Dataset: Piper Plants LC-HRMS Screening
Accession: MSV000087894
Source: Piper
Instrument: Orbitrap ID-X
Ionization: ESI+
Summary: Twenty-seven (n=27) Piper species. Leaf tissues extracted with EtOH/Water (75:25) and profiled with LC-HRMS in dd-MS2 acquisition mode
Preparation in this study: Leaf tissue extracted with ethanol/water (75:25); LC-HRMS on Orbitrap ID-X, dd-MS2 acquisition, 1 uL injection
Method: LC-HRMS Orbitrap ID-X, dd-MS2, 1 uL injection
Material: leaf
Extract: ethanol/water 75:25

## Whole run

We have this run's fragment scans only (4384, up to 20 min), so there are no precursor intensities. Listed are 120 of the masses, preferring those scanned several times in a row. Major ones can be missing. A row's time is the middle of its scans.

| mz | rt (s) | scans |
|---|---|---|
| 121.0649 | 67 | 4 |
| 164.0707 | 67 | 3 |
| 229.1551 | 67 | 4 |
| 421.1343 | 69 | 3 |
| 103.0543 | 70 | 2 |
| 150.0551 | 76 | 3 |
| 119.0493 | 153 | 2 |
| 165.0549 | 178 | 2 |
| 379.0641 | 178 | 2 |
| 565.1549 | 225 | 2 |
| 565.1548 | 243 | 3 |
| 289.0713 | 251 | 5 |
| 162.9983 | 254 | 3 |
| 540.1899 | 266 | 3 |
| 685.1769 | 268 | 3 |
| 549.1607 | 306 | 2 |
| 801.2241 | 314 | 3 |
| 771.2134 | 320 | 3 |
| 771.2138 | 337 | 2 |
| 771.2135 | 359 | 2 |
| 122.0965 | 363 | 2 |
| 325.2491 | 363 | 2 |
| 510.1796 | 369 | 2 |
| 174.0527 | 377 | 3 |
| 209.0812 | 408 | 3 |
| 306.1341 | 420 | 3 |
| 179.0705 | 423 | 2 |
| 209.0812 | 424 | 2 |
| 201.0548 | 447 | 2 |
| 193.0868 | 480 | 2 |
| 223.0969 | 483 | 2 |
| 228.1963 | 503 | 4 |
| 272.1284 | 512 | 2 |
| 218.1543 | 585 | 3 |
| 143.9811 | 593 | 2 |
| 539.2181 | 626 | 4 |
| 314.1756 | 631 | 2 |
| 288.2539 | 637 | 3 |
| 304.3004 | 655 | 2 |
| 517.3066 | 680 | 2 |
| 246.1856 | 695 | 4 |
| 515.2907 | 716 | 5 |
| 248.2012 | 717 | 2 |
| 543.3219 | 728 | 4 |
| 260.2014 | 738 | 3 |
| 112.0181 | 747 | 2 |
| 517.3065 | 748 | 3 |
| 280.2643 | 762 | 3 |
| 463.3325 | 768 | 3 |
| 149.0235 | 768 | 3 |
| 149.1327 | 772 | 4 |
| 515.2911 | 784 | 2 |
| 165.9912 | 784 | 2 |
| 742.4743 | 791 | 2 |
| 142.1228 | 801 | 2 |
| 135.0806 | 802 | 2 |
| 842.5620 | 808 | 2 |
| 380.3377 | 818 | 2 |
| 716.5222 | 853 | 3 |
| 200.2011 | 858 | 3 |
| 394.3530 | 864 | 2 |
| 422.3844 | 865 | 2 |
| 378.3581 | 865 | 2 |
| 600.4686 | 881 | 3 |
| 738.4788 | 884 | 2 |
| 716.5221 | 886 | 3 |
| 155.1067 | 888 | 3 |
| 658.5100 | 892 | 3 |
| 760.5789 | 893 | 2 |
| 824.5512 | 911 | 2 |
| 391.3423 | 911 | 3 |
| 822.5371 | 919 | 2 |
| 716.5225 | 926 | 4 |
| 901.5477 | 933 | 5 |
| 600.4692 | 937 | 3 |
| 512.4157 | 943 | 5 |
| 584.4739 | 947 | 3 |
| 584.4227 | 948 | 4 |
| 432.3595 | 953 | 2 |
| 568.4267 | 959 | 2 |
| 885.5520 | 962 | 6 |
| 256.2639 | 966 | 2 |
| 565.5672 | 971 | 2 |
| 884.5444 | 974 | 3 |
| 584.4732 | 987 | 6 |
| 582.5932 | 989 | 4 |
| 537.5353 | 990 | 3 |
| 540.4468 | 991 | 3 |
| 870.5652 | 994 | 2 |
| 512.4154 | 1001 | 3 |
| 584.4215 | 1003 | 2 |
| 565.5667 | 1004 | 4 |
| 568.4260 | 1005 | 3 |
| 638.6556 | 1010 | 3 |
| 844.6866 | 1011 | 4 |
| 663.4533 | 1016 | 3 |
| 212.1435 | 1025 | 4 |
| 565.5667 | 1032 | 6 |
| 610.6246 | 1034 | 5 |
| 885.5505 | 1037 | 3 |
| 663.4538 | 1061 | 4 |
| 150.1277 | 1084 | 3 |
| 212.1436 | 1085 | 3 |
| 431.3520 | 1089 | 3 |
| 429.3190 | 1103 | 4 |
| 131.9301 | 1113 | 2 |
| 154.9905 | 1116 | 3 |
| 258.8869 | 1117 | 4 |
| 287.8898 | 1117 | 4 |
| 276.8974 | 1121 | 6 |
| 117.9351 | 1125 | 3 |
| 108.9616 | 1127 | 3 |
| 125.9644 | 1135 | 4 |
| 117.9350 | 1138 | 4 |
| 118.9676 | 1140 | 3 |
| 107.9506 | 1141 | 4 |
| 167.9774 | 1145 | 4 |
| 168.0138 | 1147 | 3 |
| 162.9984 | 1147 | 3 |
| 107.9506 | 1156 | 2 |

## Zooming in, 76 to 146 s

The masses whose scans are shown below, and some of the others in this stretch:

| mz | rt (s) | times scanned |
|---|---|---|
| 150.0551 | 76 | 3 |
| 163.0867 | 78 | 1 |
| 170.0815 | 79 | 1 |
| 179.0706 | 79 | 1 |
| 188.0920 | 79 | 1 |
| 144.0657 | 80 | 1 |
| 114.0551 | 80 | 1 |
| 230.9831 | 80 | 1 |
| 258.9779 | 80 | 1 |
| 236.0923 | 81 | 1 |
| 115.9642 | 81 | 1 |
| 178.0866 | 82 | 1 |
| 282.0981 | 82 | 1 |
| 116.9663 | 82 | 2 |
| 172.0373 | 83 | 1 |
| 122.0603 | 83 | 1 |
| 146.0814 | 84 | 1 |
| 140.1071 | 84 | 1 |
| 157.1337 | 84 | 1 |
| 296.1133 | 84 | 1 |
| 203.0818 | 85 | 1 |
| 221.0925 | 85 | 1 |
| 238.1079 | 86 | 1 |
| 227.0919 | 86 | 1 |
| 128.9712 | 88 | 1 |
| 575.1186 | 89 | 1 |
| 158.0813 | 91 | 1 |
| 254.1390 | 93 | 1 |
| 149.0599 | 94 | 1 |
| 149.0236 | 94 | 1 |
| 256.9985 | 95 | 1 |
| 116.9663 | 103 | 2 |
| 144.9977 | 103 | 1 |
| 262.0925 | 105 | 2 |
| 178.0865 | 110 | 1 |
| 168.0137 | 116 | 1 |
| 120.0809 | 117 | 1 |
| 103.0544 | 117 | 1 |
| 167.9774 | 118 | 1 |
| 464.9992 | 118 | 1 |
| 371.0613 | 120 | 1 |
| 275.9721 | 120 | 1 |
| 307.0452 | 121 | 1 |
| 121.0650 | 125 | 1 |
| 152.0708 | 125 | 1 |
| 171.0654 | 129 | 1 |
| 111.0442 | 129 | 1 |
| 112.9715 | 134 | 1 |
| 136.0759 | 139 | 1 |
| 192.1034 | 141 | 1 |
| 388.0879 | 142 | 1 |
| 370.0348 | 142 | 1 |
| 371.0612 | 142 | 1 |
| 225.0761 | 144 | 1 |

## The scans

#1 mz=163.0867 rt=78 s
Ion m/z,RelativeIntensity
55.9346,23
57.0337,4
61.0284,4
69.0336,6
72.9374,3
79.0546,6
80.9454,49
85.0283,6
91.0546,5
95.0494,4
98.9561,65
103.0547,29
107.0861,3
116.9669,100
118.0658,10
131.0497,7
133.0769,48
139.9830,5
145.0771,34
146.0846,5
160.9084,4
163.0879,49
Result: Ion formula probably C9H11N2O+. Much of the strong signal is not assigned to this ion.

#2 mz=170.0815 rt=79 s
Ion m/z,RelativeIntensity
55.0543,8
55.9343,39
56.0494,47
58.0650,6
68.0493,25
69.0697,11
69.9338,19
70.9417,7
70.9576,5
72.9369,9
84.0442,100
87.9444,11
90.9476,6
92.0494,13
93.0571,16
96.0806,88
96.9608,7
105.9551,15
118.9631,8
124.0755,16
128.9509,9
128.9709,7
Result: Ion formula C8H12NO3+; adduct and structure open.
Peak assignments: 124.0755 C7H10NO+; 96.0806 C6H10N+; 93.0571 C6H7N+•; 92.0494 C6H6N+; 84.0442 C4H6NO+; 69.0697 C5H9+; 68.0493 C4H6N+; 58.0650 C3H8N+; 56.0494 C3H6N+; 55.0543 C4H7+
Chance of each structure for C8H11NO3 [M+H]+: prop-2-enyl (2S)-5-oxopyrrolidine-2-carboxylate, C=CCOC(=O)C1CCC(=O)N1: 10%; 1-cyclopropyl-5-oxopyrrolidine-2-carboxylic acid, O=C(O)C1CCC(=O)N1C1CC1: 8%; something else: 82%

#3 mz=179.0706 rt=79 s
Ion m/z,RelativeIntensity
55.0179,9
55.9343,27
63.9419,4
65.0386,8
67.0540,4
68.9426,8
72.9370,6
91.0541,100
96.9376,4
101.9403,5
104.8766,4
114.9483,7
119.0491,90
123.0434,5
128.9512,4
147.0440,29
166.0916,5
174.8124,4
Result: Ion formula C10H11O3+; adduct and structure open.
Peak assignments: 147.0440 C9H7O2+; 123.0434 C7H7O2+; 119.0491 C8H7O+; 91.0541 C7H7+; 65.0386 C5H5+; 55.0179 C3H3O+
Chance of each structure for C10H10O3 [M+H]+: Coniferyl aldehyde, COc1cc(C=CC=O)ccc1O: 6%; CC=CC1=CC(=O)C(OC)=CC1=O (in silico): 5%; something else: 89%

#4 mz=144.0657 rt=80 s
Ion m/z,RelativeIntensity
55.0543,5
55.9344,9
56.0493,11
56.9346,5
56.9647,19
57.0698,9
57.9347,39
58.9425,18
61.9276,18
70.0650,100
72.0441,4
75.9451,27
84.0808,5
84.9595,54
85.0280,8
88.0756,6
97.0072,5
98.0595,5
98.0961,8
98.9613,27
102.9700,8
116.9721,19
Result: Ion formula C6H10NO3+; adduct and structure open. This ion alone may not settle the call. Much of the strong signal is not assigned to this ion.

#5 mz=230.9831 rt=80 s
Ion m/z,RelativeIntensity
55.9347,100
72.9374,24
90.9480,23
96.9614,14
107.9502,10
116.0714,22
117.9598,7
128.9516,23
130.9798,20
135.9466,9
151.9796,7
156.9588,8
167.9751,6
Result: Likely inorganic or metal-containing ion.

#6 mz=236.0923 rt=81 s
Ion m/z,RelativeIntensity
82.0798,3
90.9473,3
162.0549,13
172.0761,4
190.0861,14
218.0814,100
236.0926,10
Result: Ion formula C12H14NO4+; adduct and structure open.
Peak assignments: 236.0926 C12H14NO4+ (precursor); 218.0814 C12H12NO3+; 190.0861 C11H12NO2+; 162.0549 C9H8NO2+

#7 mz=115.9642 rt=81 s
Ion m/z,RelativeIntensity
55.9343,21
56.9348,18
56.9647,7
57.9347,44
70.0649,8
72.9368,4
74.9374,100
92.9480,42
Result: Likely nickel adduct ion: NiC2H4NO+.

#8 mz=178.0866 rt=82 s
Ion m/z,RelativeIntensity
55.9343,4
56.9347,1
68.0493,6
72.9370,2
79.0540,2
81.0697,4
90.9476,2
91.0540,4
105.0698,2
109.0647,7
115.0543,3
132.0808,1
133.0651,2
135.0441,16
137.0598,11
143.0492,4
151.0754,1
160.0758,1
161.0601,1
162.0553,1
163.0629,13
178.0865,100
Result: Ion formula C10H12NO2+; adduct and structure open.
Peak assignments: 178.0865 C10H12NO2+ (precursor); 163.0629 C9H9NO2+•; 162.0553 C9H8NO2+; 161.0601 C10H9O2+; 160.0758 C10H10NO+; 151.0754 C9H11O2+; 143.0492 C10H7O+; 137.0598 C8H9O2+; 135.0441 C8H7O2+; 133.0651 C9H9O+; 132.0808 C9H10N+; 115.0543 C9H7+; 109.0647 C7H9O+; 105.0698 C8H9+; 91.0540 C7H7+; 81.0697 C6H9+; 79.0540 C6H7+; 68.0493 C4H6N+

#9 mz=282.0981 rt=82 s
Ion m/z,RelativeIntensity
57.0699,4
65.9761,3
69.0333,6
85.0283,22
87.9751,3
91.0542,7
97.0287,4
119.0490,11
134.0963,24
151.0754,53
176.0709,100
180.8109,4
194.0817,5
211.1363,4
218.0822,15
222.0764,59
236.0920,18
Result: C13H16NO6+; most likely C13H15NO6 as [M+H]+. No structure assigned.
Peak assignments: 236.0920 C12H14NO4+; 222.0764 C11H12NO4+; 194.0817 C10H12NO3+; 176.0709 C10H10NO2+; 151.0754 C9H11O2+; 134.0963 C9H12N+; 119.0490 C8H7O+; 91.0542 C7H7+; 85.0283 C4H5O2+; 69.0333 C4H5O+; 57.0699 C4H9+

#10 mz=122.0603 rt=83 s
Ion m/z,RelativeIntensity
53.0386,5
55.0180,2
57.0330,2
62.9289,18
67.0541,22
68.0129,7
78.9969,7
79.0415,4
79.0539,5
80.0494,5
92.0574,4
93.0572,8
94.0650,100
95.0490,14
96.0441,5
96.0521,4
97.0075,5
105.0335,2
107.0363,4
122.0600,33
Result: Ion formula C7H8NO+; adduct and structure open.
Peak assignments: 122.0600 C7H8NO+ (precursor); 96.0441 C5H6NO+; 95.0490 C6H7O+; 94.0650 C6H8N+; 80.0494 C5H6N+; 79.0539 C6H7+; 68.0129 C3H2NO+; 67.0541 C5H7+; 53.0386 C4H5+

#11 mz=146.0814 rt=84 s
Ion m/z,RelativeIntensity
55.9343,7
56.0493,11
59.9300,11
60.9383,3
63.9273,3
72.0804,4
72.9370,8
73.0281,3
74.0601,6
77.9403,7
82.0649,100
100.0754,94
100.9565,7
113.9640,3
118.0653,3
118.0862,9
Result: C6H12NO3+; most likely C6H11NO3 as [M+H]+. No structure assigned. Likely class: Carboxylic acids and derivatives.
Peak assignments: 118.0862 C5H12NO2+; 100.0754 C5H10NO+; 82.0649 C5H8N+; 74.0601 C3H8NO+; 72.0804 C4H10N+; 56.0493 C3H6N+
Chance of each structure for C6H11NO3 [M+H]+: CN1CC(O)CC1C(=O)O: 36%; O=C(O)C1CCC(O)CN1: 7%; (4-hydroxy-1-methylpyrrolidin-2-yl) formate, CN1CC(O)CC1OC=O: 4%; something else: 53%

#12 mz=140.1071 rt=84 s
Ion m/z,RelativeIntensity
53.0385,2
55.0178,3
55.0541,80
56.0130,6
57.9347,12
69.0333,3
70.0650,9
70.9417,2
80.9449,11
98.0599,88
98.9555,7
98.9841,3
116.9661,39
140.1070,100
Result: Ion formula C8H14NO+; adduct and structure open.
Peak assignments: 140.1070 C8H14NO+ (precursor); 98.0599 C5H8NO+; 70.0650 C4H8N+; 56.0130 C2H2NO+; 55.0541 C4H7+

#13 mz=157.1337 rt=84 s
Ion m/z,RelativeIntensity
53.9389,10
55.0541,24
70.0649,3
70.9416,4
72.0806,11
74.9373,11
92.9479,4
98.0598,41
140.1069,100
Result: C8H17N2O+; most likely C8H16N2O as [M+H]+. No structure assigned.
Peak assignments: 140.1069 C8H14NO+; 98.0598 C5H8NO+; 72.0806 C4H10N+; 55.0541 C4H7+
Chance of each structure for C8H16N2O [M+H]+: N-(4-aminobutyl)cyclopropanecarboxamide, NCCCCNC(=O)C1CC1 (in silico): 10%; N-(4-aminobutyl)but-2-enamide, CC=CC(=O)NCCCCN (in silico): 3%; 1-(4-aminobutyl)pyrrolidin-2-one, NCCCCN1CCCC1=O: 3%; something else: 84%

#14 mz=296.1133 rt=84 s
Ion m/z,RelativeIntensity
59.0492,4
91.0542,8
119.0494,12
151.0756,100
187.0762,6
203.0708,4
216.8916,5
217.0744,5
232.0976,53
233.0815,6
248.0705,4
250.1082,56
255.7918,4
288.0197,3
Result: C14H18NO6+; most likely C14H17NO6 as [M+H]+. No structure assigned.
Peak assignments: 250.1082 C13H16NO4+; 233.0815 C13H13O4+; 203.0708 C12H11O3+; 187.0762 C12H11O2+; 151.0756 C9H11O2+; 119.0494 C8H7O+; 91.0542 C7H7+

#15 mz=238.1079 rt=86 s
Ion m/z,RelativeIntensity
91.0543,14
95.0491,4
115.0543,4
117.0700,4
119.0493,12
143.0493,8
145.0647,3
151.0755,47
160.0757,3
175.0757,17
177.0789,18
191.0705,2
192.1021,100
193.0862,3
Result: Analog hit: 3-Methyl-L-phenylalanine | Cc1cccc(CC(N)C(=O)O)c1 | [M+H]+ | delta +58.0055 | +C2H2O2. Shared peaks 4, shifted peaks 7. That gives C12H15NO4 ([M+H]+). The scaffold is a hypothesis.
Peak assignments: 192.1021 C11H14NO2+; 177.0789 C10H11NO2+•; 175.0757 C11H11O2+; 151.0755 C9H11O2+; 145.0647 C10H9O+; 117.0700 C9H9+; 115.0543 C9H7+; 95.0491 C6H7O+; 91.0543 C7H7+

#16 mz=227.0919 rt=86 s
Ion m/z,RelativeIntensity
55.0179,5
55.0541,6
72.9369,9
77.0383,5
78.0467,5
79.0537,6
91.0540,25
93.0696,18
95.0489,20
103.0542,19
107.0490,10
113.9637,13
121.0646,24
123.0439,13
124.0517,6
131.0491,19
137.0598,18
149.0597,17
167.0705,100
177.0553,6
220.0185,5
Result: C11H15O5+; most likely C11H14O5 as [M+H]+. No structure assigned.
Peak assignments: 177.0553 C10H9O3+; 167.0705 C9H11O3+; 149.0597 C9H9O2+; 137.0598 C8H9O2+; 131.0491 C9H7O+; 123.0439 C7H7O2+; 121.0646 C8H9O+; 107.0490 C7H7O+; 103.0542 C8H7+; 95.0489 C6H7O+; 93.0696 C7H9+; 91.0540 C7H7+; 79.0537 C6H7+; 77.0383 C6H5+; 55.0541 C4H7+; 55.0179 C3H3O+

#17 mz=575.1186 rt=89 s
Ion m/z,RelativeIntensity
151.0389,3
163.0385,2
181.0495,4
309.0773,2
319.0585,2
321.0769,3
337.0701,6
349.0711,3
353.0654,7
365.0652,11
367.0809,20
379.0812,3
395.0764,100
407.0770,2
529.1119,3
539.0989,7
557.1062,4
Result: C30H23O12+; most likely C30H22O12 as [M+H]+. No structure assigned.
Peak assignments: 539.0989 C30H19O10+; 395.0764 C21H15O8+; 367.0809 C20H15O7+; 365.0652 C20H13O7+; 353.0654 C19H13O7+; 337.0701 C19H13O6+; 181.0495 C9H9O4+

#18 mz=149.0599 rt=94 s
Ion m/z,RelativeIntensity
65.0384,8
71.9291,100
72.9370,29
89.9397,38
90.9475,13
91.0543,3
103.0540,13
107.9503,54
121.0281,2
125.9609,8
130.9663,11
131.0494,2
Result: Ion formula probably C9H9O2+. Much of the strong signal is not assigned to this ion.

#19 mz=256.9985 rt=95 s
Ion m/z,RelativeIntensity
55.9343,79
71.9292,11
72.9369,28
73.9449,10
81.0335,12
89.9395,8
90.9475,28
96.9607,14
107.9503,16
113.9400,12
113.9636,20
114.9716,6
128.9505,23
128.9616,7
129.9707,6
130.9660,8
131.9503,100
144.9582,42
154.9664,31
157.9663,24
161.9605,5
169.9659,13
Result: Likely inorganic or metal-containing ion.

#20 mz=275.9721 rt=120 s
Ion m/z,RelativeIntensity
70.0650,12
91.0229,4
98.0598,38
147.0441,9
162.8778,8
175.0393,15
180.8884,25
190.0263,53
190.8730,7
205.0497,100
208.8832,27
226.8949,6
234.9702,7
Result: Likely iron adduct ion: FeC8H11NO4Cl+.

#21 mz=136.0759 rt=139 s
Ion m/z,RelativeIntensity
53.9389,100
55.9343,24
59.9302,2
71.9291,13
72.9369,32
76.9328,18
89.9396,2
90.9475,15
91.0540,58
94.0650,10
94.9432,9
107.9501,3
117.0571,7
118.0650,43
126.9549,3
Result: Ion formula C8H10NO+; adduct and structure open. Much of the strong signal is not assigned to this ion.

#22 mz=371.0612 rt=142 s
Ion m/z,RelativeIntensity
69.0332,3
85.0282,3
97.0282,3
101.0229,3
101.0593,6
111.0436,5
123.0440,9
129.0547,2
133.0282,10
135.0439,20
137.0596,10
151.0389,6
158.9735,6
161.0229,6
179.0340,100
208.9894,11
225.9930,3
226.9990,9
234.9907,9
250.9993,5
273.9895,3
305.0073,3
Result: C15H15O11+; most likely C15H14O11 as [M+H]+. No structure assigned.
Peak assignments: 179.0340 C9H7O4+; 161.0229 C9H5O3+; 151.0389 C8H7O3+; 137.0596 C8H9O2+; 135.0439 C8H7O2+; 133.0282 C8H5O2+; 123.0440 C7H7O2+; 111.0436 C6H7O2+; 101.0593 C5H9O2+

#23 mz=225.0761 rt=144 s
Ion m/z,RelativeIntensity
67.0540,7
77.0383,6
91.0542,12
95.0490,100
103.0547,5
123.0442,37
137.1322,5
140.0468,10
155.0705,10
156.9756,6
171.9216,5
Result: C11H13O5+; most likely C11H12O5 as [M+H]+. No structure assigned.
Peak assignments: 155.0705 C8H11O3+; 123.0442 C7H7O2+; 103.0547 C8H7+; 95.0490 C6H7O+; 91.0542 C7H7+; 77.0383 C6H5+; 67.0540 C5H7+
Chance of each structure for C11H12O5 [M+H]+: COc1cc(C=O)cc(OC)c1OC(C)=O: 30%; something else: 70%

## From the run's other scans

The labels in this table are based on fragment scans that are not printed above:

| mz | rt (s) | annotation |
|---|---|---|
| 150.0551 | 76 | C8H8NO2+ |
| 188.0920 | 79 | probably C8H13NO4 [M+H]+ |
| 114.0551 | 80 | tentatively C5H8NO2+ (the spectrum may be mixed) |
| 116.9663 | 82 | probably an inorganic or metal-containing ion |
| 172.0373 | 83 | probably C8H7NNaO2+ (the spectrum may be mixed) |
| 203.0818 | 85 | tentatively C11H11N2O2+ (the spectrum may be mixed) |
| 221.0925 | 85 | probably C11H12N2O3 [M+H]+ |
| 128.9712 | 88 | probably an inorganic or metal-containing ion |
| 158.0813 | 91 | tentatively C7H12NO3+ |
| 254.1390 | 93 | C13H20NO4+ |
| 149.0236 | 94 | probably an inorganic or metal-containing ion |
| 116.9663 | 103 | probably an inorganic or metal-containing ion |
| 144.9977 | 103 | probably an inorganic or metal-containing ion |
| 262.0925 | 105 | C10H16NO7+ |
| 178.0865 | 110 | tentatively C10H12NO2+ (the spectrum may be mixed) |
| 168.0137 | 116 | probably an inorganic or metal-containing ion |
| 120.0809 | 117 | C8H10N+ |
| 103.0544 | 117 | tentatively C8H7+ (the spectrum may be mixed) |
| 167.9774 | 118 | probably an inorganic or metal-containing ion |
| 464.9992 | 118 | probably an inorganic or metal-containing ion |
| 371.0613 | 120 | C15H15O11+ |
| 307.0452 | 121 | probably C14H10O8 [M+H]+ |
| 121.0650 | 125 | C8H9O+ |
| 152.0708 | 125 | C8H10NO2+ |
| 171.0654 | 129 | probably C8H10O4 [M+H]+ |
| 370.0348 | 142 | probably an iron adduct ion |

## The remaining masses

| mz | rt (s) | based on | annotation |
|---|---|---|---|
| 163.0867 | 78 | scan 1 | tentatively C9H11N2O+ (the spectrum may be mixed) |
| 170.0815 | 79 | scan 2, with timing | probably [M+H-H2O]+ of the molecule that gives 188.0920 (C8H13NO4) |
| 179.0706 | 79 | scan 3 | C10H11O3+ |
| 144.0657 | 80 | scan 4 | probably C6H10NO3+ (the spectrum may be mixed) |
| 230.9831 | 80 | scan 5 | probably an inorganic or metal-containing ion |
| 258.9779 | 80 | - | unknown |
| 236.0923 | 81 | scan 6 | C12H14NO4+ |
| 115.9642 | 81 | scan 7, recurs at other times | probably a nickel adduct ion (perhaps background, or a peak's tail) |
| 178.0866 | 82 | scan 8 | C10H12NO2+ |
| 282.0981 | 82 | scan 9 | probably C13H15NO6 [M+H]+ |
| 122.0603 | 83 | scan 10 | C7H8NO+ |
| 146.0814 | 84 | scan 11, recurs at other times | probably C6H11NO3 [M+H]+ (perhaps background, or a peak's tail) |
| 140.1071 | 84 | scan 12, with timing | probably [M+H-NH3]+ of the molecule that gives 157.1337 (C8H16N2O) |
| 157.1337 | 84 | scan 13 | probably C8H16N2O [M+H]+ |
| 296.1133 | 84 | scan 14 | probably C14H17NO6 [M+H]+ |
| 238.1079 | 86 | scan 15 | probably C12H15NO4 [M+H]+ |
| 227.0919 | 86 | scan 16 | probably C11H14O5 [M+H]+ |
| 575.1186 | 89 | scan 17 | probably C30H22O12 [M+H]+ |
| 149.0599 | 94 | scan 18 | tentatively C9H9O2+ (the spectrum may be mixed) |
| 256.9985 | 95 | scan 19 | probably an inorganic or metal-containing ion |
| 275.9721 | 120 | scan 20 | probably an iron adduct ion |
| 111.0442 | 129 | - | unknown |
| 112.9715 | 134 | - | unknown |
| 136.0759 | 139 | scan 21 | probably C8H10NO+ (the spectrum may be mixed) |
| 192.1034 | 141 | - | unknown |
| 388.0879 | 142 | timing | probably [M+NH4]+ of the molecule that gives 371.0612 (C15H14O11) |
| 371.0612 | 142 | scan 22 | probably C15H14O11 [M+H]+ |
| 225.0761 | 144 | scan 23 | probably C11H12O5 [M+H]+ |

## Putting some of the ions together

- At 79 s, 2 masses probably come from one molecule, C8H13NO4: 188.0920 [M+H]+ and 170.0815 [M+H-H2O]+.
- At 84 s, 2 masses probably come from one molecule, C8H16N2O: 157.1337 [M+H]+ and 140.1071 [M+H-NH3]+.
- At 142 s, 2 masses probably come from one molecule, C15H14O11: 371.0612 [M+H]+ and 388.0879 [M+NH4]+.